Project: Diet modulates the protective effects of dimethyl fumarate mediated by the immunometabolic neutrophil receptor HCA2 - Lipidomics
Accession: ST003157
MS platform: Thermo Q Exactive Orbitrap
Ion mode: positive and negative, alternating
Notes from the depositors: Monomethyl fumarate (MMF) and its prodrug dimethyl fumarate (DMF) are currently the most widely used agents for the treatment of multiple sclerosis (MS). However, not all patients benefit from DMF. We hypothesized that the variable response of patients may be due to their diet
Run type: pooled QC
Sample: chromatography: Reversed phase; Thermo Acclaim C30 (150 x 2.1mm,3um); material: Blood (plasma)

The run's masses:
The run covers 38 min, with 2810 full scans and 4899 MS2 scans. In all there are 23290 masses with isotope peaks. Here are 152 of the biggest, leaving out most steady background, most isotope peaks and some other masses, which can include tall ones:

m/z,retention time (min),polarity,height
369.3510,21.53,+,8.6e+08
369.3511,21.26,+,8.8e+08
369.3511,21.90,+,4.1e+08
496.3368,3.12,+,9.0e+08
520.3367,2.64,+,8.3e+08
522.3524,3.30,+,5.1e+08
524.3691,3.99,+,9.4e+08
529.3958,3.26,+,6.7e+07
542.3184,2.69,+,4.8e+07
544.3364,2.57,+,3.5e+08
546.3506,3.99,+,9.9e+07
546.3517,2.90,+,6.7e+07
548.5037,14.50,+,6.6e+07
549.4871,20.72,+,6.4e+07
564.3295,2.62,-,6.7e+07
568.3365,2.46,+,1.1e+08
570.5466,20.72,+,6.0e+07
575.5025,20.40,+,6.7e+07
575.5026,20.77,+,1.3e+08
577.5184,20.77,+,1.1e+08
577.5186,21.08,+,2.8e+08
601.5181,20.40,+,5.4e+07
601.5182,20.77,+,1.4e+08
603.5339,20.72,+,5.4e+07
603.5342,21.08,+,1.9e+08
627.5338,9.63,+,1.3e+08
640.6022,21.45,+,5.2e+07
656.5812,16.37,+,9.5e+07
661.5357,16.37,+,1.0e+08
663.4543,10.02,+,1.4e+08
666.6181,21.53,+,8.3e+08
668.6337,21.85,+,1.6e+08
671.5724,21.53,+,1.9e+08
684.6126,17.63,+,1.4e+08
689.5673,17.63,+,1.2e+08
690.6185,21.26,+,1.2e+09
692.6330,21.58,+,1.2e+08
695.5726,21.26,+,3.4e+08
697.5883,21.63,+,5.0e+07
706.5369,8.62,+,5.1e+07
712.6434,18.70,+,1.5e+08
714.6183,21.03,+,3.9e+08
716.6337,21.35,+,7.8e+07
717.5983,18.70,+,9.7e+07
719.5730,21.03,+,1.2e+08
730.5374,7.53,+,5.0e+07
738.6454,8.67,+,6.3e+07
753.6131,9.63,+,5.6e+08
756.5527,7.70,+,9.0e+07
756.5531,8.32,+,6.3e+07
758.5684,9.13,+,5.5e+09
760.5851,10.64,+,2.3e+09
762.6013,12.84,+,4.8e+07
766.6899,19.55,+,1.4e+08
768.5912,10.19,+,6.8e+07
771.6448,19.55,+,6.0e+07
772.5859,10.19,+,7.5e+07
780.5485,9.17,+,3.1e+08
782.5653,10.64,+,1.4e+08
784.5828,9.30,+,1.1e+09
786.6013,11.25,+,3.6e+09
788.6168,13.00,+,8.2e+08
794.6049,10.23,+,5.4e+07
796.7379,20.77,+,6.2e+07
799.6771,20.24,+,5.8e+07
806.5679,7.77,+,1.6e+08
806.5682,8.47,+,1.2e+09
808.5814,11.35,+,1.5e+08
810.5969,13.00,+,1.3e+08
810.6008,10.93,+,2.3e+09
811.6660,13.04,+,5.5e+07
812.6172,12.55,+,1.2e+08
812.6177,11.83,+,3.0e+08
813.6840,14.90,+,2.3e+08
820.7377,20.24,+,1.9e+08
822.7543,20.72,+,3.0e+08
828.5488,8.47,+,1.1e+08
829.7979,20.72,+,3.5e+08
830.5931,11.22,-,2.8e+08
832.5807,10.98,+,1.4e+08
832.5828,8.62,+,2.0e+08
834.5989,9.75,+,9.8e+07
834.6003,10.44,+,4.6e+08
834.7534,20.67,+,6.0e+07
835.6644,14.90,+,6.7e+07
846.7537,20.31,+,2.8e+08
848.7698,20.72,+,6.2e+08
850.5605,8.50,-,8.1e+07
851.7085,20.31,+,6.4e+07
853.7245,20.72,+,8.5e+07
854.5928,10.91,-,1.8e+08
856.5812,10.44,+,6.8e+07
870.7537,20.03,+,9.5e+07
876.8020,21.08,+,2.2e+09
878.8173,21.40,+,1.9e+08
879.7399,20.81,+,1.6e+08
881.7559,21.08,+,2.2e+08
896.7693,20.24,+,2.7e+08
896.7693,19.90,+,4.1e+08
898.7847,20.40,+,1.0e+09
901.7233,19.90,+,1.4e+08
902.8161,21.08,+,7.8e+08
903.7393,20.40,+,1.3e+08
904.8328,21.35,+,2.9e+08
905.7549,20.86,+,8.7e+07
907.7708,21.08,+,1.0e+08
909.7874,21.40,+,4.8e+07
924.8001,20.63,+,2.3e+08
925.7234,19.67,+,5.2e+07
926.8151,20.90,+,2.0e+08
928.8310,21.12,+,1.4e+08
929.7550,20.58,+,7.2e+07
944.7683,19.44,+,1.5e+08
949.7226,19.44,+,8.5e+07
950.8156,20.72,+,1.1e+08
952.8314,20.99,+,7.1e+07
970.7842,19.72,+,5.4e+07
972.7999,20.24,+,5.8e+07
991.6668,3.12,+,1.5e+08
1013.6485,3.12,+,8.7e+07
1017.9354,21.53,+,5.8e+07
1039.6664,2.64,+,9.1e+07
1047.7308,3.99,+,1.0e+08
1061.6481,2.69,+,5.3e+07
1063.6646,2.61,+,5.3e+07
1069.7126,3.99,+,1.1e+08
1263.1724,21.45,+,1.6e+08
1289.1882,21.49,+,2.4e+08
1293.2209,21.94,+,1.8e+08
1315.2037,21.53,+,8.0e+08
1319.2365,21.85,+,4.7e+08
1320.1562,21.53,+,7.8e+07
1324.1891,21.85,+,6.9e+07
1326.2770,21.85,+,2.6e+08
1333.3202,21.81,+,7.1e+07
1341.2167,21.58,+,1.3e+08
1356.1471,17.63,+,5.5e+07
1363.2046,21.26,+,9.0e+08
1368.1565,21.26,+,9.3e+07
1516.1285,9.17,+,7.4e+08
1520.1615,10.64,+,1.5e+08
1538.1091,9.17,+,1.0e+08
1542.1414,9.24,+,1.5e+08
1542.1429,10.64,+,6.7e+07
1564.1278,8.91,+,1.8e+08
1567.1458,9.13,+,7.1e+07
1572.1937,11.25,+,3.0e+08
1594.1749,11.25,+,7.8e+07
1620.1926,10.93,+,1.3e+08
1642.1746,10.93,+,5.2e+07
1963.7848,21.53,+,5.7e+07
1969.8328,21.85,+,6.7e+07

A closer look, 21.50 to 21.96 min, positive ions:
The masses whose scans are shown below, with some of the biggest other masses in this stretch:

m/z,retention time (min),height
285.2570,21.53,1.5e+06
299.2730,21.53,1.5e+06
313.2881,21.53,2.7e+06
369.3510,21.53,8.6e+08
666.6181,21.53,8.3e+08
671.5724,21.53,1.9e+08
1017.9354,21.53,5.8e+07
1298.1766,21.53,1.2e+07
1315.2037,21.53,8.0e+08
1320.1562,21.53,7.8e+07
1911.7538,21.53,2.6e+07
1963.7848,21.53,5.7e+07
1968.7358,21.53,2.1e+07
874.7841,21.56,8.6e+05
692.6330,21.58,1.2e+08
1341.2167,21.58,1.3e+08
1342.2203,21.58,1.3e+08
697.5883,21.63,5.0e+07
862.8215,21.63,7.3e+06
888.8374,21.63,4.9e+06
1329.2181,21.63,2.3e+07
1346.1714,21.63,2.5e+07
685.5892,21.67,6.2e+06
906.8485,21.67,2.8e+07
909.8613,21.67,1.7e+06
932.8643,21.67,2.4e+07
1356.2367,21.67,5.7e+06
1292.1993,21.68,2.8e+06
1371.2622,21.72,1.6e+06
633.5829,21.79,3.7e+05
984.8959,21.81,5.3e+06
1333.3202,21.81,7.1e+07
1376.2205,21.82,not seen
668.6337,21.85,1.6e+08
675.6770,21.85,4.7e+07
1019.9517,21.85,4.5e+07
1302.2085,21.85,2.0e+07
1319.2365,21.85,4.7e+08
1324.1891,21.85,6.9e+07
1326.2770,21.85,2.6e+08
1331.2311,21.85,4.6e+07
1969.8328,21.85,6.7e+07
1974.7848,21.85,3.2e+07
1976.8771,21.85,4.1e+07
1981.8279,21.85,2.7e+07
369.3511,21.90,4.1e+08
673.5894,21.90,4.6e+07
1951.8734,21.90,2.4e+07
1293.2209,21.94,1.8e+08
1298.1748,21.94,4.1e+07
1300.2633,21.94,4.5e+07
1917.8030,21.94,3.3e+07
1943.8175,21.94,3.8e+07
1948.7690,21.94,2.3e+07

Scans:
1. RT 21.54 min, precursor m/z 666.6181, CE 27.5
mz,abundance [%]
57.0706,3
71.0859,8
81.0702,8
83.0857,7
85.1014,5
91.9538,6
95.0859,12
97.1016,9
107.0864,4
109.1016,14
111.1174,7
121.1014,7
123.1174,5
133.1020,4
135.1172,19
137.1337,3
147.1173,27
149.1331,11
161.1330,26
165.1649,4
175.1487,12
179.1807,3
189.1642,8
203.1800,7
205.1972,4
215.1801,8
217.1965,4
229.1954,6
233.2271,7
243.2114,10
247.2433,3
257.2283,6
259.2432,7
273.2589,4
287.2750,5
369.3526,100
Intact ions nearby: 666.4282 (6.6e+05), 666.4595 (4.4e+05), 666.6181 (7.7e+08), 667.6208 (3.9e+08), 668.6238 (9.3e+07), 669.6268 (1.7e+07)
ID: cholesteryl ester; CE 18:2; C45H76O2; [M+NH4]+. Double-bond position and branching are not determined.
Fragment ions:
  369.3526: C27H45+
  287.2750: C21H35+
  259.2432: C19H31+
  257.2283: C19H29+
  243.2114: C18H27+
  233.2271: C17H29+
  229.1954: C17H25+
  217.1965: C16H25+
  215.1801: C16H23+
  203.1800: C15H23+
  189.1642: C14H21+
  175.1487: C13H19+
  161.1330: C12H17+
  149.1331: C11H17+
  147.1173: C11H15+
  135.1172: C10H15+
  133.1020: C10H13+
  123.1174: C9H15+
  121.1014: C9H13+
  111.1174: C8H15+
  109.1016: C8H13+
  107.0864: C8H11+
  97.1016: C7H13+
  95.0859: C7H11+
  85.1014: C6H13+
  83.0857: C6H11+
  81.0702: C6H9+
  71.0859: C5H11+

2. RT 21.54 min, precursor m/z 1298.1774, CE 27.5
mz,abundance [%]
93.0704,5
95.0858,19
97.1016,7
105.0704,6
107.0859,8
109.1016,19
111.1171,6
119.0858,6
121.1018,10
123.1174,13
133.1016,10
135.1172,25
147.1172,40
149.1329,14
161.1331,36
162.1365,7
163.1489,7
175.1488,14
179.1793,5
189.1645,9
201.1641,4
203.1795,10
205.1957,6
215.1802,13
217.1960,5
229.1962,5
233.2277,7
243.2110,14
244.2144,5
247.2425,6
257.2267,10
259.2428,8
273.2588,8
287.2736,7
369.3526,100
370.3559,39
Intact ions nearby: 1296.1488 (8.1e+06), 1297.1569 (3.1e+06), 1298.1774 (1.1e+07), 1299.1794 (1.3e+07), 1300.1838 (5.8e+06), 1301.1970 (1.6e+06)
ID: Appears at about the same time as scan 1, and together they fit one molecule, C45H76O2, as [M+NH4]+ there and [2M+H]+ here. [2M+H]+ of CE 18:2, C45H76O2. This ion alone may not settle the call. (p = 0.91).
Fragment ions:
  369.3526: C27H45+
  287.2736: C21H35+
  273.2588: C20H33+
  259.2428: C19H31+
  257.2267: C19H29+
  247.2425: C18H31+
  243.2110: C18H27+
  233.2277: C17H29+
  229.1962: C17H25+
  217.1960: C16H25+
  215.1802: C16H23+
  205.1957: C15H25+
  203.1795: C15H23+
  201.1641: C15H21+
  189.1645: C14H21+
  179.1793: C13H23+
  175.1488: C13H19+
  163.1489: C12H19+
  161.1331: C12H17+
  149.1329: C11H17+
  147.1172: C11H15+
  135.1172: C10H15+
  133.1016: C10H13+
  123.1174: C9H15+
  121.1018: C9H13+
  119.0858: C9H11+
  111.1171: C8H15+
  109.1016: C8H13+
  107.0859: C8H11+
  105.0704: C8H9+
  97.1016: C7H13+
  95.0858: C7H11+
  93.0704: C7H9+

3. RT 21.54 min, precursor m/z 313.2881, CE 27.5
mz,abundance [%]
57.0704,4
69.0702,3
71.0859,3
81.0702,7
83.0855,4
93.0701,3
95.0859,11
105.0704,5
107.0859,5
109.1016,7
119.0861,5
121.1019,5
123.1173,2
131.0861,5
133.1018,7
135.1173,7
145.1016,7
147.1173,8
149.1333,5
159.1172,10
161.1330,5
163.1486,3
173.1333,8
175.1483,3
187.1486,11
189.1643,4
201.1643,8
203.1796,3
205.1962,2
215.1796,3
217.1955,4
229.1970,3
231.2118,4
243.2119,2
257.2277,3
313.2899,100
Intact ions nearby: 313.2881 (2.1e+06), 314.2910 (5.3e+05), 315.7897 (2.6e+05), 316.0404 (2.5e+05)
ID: Ion formula C23H37+; adduct and structure open. (p = 0.90).
Fragment ions:
  313.2899: C23H37+ (precursor)
  257.2277: C19H29+ loss of C4H8
  243.2119: C18H27+ loss of C5H10
  231.2118: C17H27+ loss of C6H10
  229.1970: C17H25+ loss of C6H12
  217.1955: C16H25+ loss of C7H12
  215.1796: C16H23+ loss of C7H14
  205.1962: C15H25+ loss of C8H12
  203.1796: C15H23+ loss of C8H14
  201.1643: C15H21+ loss of C8H16
  189.1643: C14H21+ loss of C9H16
  187.1486: C14H19+ loss of C9H18
  175.1483: C13H19+ loss of C10H18
  173.1333: C13H17+ loss of C10H20
  163.1486: C12H19+ loss of C11H18
  161.1330: C12H17+ loss of C11H20
  159.1172: C12H15+ loss of C11H22
  149.1333: C11H17+ loss of C12H20
  147.1173: C11H15+ loss of C12H22
  145.1016: C11H13+ loss of C12H24
  135.1173: C10H15+ loss of C13H22
  133.1018: C10H13+ loss of C13H24
  131.0861: C10H11+ loss of C13H26
  123.1173: C9H15+ loss of C14H22
  121.1019: C9H13+ loss of C14H24
  119.0861: C9H11+ loss of C14H26
  109.1016: C8H13+
  107.0859: C8H11+
  105.0704: C8H9+
  95.0859: C7H11+
  93.0701: C7H9+
  83.0855: C6H11+
  81.0702: C6H9+
  71.0859: C5H11+
  69.0702: C5H9+
  57.0704: C4H9+

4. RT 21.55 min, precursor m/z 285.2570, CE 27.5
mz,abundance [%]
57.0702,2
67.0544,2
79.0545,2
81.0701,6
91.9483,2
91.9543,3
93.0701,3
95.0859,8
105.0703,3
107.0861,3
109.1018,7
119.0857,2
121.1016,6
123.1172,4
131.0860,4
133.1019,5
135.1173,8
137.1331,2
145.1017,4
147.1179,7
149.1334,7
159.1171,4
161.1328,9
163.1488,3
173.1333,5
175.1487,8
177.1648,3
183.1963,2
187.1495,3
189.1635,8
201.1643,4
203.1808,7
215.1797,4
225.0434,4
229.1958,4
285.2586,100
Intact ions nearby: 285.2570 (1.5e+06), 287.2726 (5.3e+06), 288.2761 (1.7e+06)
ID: Ion formula C21H33+; adduct and structure open. (p = 1.00). Likely class: Steroids and steroid derivatives.
Fragment ions:
  285.2586: C21H33+ (precursor)
  229.1958: C17H25+ loss of C4H8
  215.1797: C16H23+ loss of C5H10
  203.1808: C15H23+ loss of C6H10
  201.1643: C15H21+ loss of C6H12
  189.1635: C14H21+ loss of C7H12
  187.1495: C14H19+ loss of C7H14
  177.1648: C13H21+ loss of C8H12
  175.1487: C13H19+ loss of C8H14
  173.1333: C13H17+ loss of C8H16
  163.1488: C12H19+ loss of C9H14
  161.1328: C12H17+ loss of C9H16
  159.1171: C12H15+ loss of C9H18
  149.1334: C11H17+ loss of C10H16
  147.1179: C11H15+ loss of C10H18
  145.1017: C11H13+ loss of C10H20
  137.1331: C10H17+ loss of C11H16
  135.1173: C10H15+ loss of C11H18
  133.1019: C10H13+ loss of C11H20
  131.0860: C10H11+ loss of C11H22
  123.1172: C9H15+ loss of C12H18
  121.1016: C9H13+ loss of C12H20
  119.0857: C9H11+ loss of C12H22
  109.1018: C8H13+ loss of C13H20
  107.0861: C8H11+ loss of C13H22
  105.0703: C8H9+ loss of C13H24
  95.0859: C7H11+ loss of C14H22
  93.0701: C7H9+ loss of C14H24
  81.0701: C6H9+
  79.0545: C6H7+
  67.0544: C5H7+
  57.0702: C4H9+
Possible structures (probability):
  pregnanediol, CC(O)C1CCC2C3CCC4CC(O)CCC4(C)C3CCC12C as [M+H-2H2O]+ 0.45
  5alpha-pregnene-3beta-ol, C=CC1CCC2C3CCC4CC(O)CCC4(C)C3CCC12C as [M+H-H2O]+ 0.04
  not listed 0.51

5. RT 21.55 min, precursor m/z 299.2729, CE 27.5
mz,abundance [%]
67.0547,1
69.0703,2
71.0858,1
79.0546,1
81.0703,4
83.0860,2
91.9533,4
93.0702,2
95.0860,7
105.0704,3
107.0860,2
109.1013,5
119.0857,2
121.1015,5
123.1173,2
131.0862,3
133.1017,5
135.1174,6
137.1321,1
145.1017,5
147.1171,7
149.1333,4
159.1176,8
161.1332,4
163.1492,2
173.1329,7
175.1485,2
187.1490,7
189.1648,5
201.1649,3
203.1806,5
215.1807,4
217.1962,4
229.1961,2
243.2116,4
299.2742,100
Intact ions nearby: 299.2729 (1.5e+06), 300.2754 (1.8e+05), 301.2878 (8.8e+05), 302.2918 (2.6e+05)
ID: Ion formula C22H35+; adduct and structure open. (p = 0.98).
Fragment ions:
  299.2742: C22H35+ (precursor)
  243.2116: C18H27+ loss of C4H8
  229.1961: C17H25+ loss of C5H10
  217.1962: C16H25+ loss of C6H10
  215.1807: C16H23+ loss of C6H12
  203.1806: C15H23+ loss of C7H12
  201.1649: C15H21+ loss of C7H14
  189.1648: C14H21+ loss of C8H14
  187.1490: C14H19+ loss of C8H16
  175.1485: C13H19+ loss of C9H16
  173.1329: C13H17+ loss of C9H18
  163.1492: C12H19+ loss of C10H16
  161.1332: C12H17+ loss of C10H18
  159.1176: C12H15+ loss of C10H20
  149.1333: C11H17+ loss of C11H18
  147.1171: C11H15+ loss of C11H20
  145.1017: C11H13+ loss of C11H22
  137.1321: C10H17+ loss of C12H18
  135.1174: C10H15+ loss of C12H20
  133.1017: C10H13+ loss of C12H22
  131.0862: C10H11+ loss of C12H24
  123.1173: C9H15+ loss of C13H20
  121.1015: C9H13+ loss of C13H22
  119.0857: C9H11+ loss of C13H24
  109.1013: C8H13+ loss of C14H22
  107.0860: C8H11+ loss of C14H24
  105.0704: C8H9+ loss of C14H26
  95.0860: C7H11+
  93.0702: C7H9+
  83.0860: C6H11+
  81.0703: C6H9+
  79.0546: C6H7+
  71.0858: C5H11+
  69.0703: C5H9+
  67.0547: C5H7+

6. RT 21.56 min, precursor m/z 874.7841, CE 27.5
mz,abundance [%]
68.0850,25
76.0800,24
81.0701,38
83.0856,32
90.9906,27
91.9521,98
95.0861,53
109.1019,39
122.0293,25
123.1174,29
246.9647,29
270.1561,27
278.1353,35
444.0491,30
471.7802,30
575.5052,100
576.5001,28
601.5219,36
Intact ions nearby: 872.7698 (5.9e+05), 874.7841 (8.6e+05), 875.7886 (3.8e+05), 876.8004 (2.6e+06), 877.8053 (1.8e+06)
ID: Best ion formula, uncertain: C55H104NO6+. (p = 0.85). Likely class: Glycerolipids.
Fragment ions:
  601.5219: C39H69O4+
  576.5001: C36H66NO4+
  575.5052: C37H67O4+
  123.1174: C9H15+
  109.1019: C8H13+
  95.0861: C7H11+
  83.0856: C6H11+
  81.0701: C6H9+

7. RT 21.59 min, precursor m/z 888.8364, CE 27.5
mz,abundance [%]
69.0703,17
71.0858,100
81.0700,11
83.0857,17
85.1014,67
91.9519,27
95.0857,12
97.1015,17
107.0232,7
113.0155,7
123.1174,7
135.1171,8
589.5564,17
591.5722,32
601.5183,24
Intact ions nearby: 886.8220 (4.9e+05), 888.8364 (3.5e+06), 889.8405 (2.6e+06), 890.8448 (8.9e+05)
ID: Best ion formula, uncertain: C57H110NO5+.
Fragment ions:
  591.5722: C39H75O3+
  589.5564: C39H73O3+
  135.1171: C10H15+
  123.1174: C9H15+
  97.1015: C7H13+
  95.0857: C7H11+
  85.1014: C6H13+
  83.0857: C6H11+
  81.0700: C6H9+
  71.0858: C5H11+
  69.0703: C5H9+

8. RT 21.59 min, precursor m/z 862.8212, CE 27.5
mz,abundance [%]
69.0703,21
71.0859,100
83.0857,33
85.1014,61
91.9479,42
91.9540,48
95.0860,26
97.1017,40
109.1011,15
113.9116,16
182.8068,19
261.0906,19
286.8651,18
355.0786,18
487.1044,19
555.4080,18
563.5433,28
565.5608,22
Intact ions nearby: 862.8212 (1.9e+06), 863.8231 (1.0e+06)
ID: Best ion formula, uncertain: C55H108NO5+.
Fragment ions:
  565.5608: C37H73O3+
  563.5433: C37H71O3+
  109.1011: C8H13+
  97.1017: C7H13+
  95.0860: C7H11+
  85.1014: C6H13+
  83.0857: C6H11+
  71.0859: C5H11+
  69.0703: C5H9+

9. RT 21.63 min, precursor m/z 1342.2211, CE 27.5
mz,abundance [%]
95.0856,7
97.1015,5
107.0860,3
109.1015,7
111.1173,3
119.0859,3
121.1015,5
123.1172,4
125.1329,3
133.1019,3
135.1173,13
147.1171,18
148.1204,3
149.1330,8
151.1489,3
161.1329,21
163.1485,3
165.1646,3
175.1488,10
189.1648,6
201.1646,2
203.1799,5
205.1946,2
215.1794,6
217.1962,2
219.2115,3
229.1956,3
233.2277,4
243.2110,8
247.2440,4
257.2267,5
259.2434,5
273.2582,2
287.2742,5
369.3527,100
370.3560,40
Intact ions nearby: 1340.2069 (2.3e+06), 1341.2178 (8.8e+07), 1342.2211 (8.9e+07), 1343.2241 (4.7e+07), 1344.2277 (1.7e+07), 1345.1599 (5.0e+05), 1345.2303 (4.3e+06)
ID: Unknown.

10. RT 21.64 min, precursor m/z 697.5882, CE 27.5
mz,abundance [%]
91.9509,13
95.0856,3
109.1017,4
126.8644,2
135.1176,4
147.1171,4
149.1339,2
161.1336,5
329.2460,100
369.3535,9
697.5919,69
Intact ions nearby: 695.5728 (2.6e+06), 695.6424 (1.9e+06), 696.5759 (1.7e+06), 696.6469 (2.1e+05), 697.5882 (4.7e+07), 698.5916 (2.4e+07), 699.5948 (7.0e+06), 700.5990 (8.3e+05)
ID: Likely formula C47H78O2 ([M+Na]+, ion C47H78NaO2+). (p = 0.94).
Fragment ions:
  697.5919: C47H78NaO2+ (precursor)
  369.3535: C27H45+
  329.2460: C20H34NaO2+
  161.1336: C12H17+
  147.1171: C11H15+
  135.1176: C10H15+
  109.1017: C8H13+

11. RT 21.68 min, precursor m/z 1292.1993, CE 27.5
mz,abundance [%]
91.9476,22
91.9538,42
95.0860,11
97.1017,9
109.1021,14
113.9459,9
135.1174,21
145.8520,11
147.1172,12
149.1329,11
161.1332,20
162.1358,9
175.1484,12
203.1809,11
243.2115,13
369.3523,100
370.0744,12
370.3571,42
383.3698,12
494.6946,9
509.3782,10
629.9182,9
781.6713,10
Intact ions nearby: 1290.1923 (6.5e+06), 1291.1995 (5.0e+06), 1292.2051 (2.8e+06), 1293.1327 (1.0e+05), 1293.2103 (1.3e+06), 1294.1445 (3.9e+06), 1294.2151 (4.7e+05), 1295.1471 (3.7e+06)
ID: Unassigned.

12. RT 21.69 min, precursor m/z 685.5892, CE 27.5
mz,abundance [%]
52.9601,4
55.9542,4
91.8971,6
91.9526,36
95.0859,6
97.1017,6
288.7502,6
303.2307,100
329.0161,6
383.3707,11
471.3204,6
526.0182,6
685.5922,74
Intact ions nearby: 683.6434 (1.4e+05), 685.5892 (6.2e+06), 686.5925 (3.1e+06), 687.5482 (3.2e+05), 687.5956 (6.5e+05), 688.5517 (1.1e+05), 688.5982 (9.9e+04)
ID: Likely formula C46H78O2 ([M+Na]+, ion C46H78NaO2+). (p = 0.92). Likely class: Steroids and steroid derivatives. A better scan would help confirm this.
Fragment ions:
  685.5922: C46H78NaO2+ (precursor)
  383.3707: C28H47+
  97.1017: C7H13+
  95.0859: C7H11+

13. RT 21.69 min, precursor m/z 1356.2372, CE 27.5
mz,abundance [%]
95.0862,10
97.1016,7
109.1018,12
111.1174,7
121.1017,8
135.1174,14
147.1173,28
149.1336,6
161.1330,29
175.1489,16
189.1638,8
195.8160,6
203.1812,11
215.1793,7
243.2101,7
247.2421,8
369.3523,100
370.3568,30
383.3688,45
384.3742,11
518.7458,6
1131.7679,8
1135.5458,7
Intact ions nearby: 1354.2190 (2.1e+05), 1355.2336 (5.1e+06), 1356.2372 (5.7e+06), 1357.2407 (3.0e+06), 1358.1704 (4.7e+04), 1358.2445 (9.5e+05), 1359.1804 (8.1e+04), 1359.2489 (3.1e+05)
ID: Unknown.

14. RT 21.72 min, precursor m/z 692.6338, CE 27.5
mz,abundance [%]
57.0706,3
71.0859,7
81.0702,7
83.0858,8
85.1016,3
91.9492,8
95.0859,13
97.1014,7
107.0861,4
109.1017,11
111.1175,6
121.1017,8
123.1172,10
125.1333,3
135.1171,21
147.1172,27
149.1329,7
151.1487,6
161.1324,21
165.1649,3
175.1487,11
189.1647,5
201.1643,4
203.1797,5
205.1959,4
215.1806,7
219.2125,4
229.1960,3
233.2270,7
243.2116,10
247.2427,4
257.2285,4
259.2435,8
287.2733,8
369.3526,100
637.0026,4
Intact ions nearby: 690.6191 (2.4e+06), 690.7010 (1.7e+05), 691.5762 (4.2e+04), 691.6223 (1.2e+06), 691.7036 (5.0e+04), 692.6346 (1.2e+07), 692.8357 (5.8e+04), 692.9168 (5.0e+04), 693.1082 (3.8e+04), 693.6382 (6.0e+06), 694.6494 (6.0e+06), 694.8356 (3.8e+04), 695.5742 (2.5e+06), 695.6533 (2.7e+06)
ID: Elutes with scan 10, and together they fit one molecule, C47H78O2, as [M+Na]+ there and [M+NH4]+ here. [M+NH4]+ of CE 20:3, C47H78O2 (rule-based lipid annotation).
Fragment ions:
  369.3526: C27H45+
  287.2733: C21H35+
  259.2435: C19H31+
  247.2427: C18H31+
  243.2116: C18H27+
  233.2270: C17H29+
  215.1806: C16H23+
  203.1797: C15H23+
  189.1647: C14H21+
  175.1487: C13H19+
  161.1324: C12H17+
  151.1487: C11H19+
  149.1329: C11H17+
  147.1172: C11H15+
  135.1171: C10H15+
  123.1172: C9H15+
  121.1017: C9H13+
  111.1175: C8H15+
  109.1017: C8H13+
  97.1014: C7H13+
  95.0859: C7H11+
  83.0858: C6H11+
  81.0702: C6H9+
  71.0859: C5H11+

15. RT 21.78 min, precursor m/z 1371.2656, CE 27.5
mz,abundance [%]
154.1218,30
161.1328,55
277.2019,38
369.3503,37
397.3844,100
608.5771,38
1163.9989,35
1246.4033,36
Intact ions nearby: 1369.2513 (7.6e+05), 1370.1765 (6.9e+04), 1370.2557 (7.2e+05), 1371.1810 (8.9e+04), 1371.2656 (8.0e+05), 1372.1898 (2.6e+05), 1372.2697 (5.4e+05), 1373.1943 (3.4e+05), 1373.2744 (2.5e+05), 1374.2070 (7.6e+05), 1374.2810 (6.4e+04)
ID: [2M+NH4]+ of C47H80O2; probably SE 29:1/18:2, CCCCCC=CCC=CCCCCCCCC(=O)OC1CCC2(C)C(=CCC3C2CCC2(C)C(C(C)CCC(CC)C(C)C)CCC32)C1 or a near isomer. (p = 0.89). Likely class: Steroids and steroid derivatives. This ion alone may not settle the call.
Fragment ions:
  397.3844: C29H49+
  369.3503: C27H45+
  161.1328: C12H17+

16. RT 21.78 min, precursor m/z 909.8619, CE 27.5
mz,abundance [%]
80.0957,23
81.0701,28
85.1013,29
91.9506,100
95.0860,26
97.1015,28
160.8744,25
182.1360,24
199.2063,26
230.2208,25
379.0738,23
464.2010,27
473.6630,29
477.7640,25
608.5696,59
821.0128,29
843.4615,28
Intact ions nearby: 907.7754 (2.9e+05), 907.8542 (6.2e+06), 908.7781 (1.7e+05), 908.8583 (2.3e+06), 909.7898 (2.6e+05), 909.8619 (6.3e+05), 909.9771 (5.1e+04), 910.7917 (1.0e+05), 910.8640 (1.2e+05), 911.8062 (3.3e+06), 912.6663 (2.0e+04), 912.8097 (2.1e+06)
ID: Best ion formula, uncertain: C56H113N2O6+. This ion alone may not settle the call. Much of the strong signal is not assigned to this ion.

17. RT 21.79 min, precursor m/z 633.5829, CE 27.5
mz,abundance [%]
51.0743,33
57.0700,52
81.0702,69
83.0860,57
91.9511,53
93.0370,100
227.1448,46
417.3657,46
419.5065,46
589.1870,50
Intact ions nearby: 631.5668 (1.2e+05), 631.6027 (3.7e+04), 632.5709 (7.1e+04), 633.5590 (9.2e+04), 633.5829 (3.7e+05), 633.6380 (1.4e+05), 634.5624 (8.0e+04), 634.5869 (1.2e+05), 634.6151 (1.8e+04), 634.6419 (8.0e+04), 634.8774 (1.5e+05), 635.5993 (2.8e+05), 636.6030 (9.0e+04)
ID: Best ion formula, uncertain: C41H77O4+.

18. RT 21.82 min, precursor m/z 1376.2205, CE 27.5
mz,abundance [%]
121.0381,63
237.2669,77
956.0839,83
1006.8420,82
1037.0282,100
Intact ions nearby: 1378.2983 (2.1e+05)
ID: Best ion formula, uncertain: C94H160NaO4+. This ion alone may not settle the call.

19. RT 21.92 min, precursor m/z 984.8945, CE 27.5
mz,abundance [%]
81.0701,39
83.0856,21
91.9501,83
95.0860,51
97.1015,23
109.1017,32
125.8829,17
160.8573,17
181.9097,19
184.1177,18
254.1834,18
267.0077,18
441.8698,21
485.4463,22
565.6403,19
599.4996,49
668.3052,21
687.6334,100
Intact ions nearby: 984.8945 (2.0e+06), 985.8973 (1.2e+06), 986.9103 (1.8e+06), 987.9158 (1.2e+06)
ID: Ion formula C63H118NO6+; adduct and structure open.

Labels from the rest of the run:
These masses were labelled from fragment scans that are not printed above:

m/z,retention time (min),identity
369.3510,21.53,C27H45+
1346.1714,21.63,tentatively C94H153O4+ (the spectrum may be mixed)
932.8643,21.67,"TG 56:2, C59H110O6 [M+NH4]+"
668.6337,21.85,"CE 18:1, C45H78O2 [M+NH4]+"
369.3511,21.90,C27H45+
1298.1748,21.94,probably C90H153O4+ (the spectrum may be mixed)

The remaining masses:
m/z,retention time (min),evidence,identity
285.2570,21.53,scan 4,C21H33+
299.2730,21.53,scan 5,C22H35+
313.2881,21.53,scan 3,C23H37+
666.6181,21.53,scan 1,"CE 18:2, C45H76O2 [M+NH4]+"
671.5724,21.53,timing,probably [M+Na]+ of the molecule that gives 666.6181 (CE 18:2)
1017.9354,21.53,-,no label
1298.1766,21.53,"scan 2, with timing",probably [2M+H]+ of the molecule that gives 666.6181 (CE 18:2)
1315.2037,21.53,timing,probably [2M+NH4]+ of the molecule that gives 666.6181 (CE 18:2)
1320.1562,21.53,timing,probably [2M+Na]+ of the molecule that gives 666.6181 (CE 18:2)
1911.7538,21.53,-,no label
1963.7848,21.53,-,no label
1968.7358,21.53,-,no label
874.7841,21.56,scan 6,tentatively C55H104NO6+
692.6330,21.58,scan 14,"CE 20:3, C47H78O2 [M+NH4]+"
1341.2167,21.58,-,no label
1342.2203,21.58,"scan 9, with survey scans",probably an isotope peak of 1341.2167
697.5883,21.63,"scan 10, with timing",probably [M+Na]+ of the molecule that gives 692.6330 (CE 20:3)
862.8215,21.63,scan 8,tentatively C55H108NO5+
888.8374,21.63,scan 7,tentatively C57H110NO5+
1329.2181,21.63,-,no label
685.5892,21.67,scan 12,probably C46H78O2 [M+Na]+
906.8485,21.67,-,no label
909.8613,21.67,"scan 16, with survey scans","probably an isotope peak of 906.8485, and not the ion that its scan alone suggests"
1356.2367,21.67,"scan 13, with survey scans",probably an isotope peak of 1355.2335
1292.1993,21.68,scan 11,no label
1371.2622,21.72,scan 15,"likely SE 29:1/18:2 or an isomer, C47H80O2 [2M+NH4]+"
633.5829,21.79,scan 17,tentatively C41H77O4+
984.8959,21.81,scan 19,probably C63H118NO6+
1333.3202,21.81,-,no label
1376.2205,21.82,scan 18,"tentatively C94H160NaO4+ (not in the survey scan, so doubtful)"
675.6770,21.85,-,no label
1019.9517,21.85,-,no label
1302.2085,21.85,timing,probably [2M+H]+ of the molecule that gives 668.6337 (CE 18:1)
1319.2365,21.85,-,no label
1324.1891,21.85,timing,probably [2M+Na]+ of the molecule that gives 668.6337 (CE 18:1)
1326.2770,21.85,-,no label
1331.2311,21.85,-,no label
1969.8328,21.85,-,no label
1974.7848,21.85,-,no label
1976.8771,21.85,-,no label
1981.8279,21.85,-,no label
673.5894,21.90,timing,probably [M+Na]+ of the molecule that gives 668.6337 (CE 18:1)
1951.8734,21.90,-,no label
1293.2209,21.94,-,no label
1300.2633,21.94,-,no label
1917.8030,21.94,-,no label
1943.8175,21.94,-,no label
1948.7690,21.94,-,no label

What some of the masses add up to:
- At 21.53 min, 5 masses probably come from one molecule, CE 18:2 (C45H76O2): 666.6181 [M+NH4]+, 671.5724 [M+Na]+, 1298.1766 [2M+H]+, 1320.1562 [2M+Na]+ and 1315.2037 [2M+NH4]+.
- At 21.58 min, 2 masses probably come from one molecule, CE 20:3 (C47H78O2): 692.6330 [M+NH4]+ and 697.5883 [M+Na]+.
- At 21.85 min, 4 masses probably come from one molecule, CE 18:1 (C45H78O2): 668.6337 [M+NH4]+, 673.5894 [M+Na]+, 1302.2085 [2M+H]+ and 1324.1891 [2M+Na]+.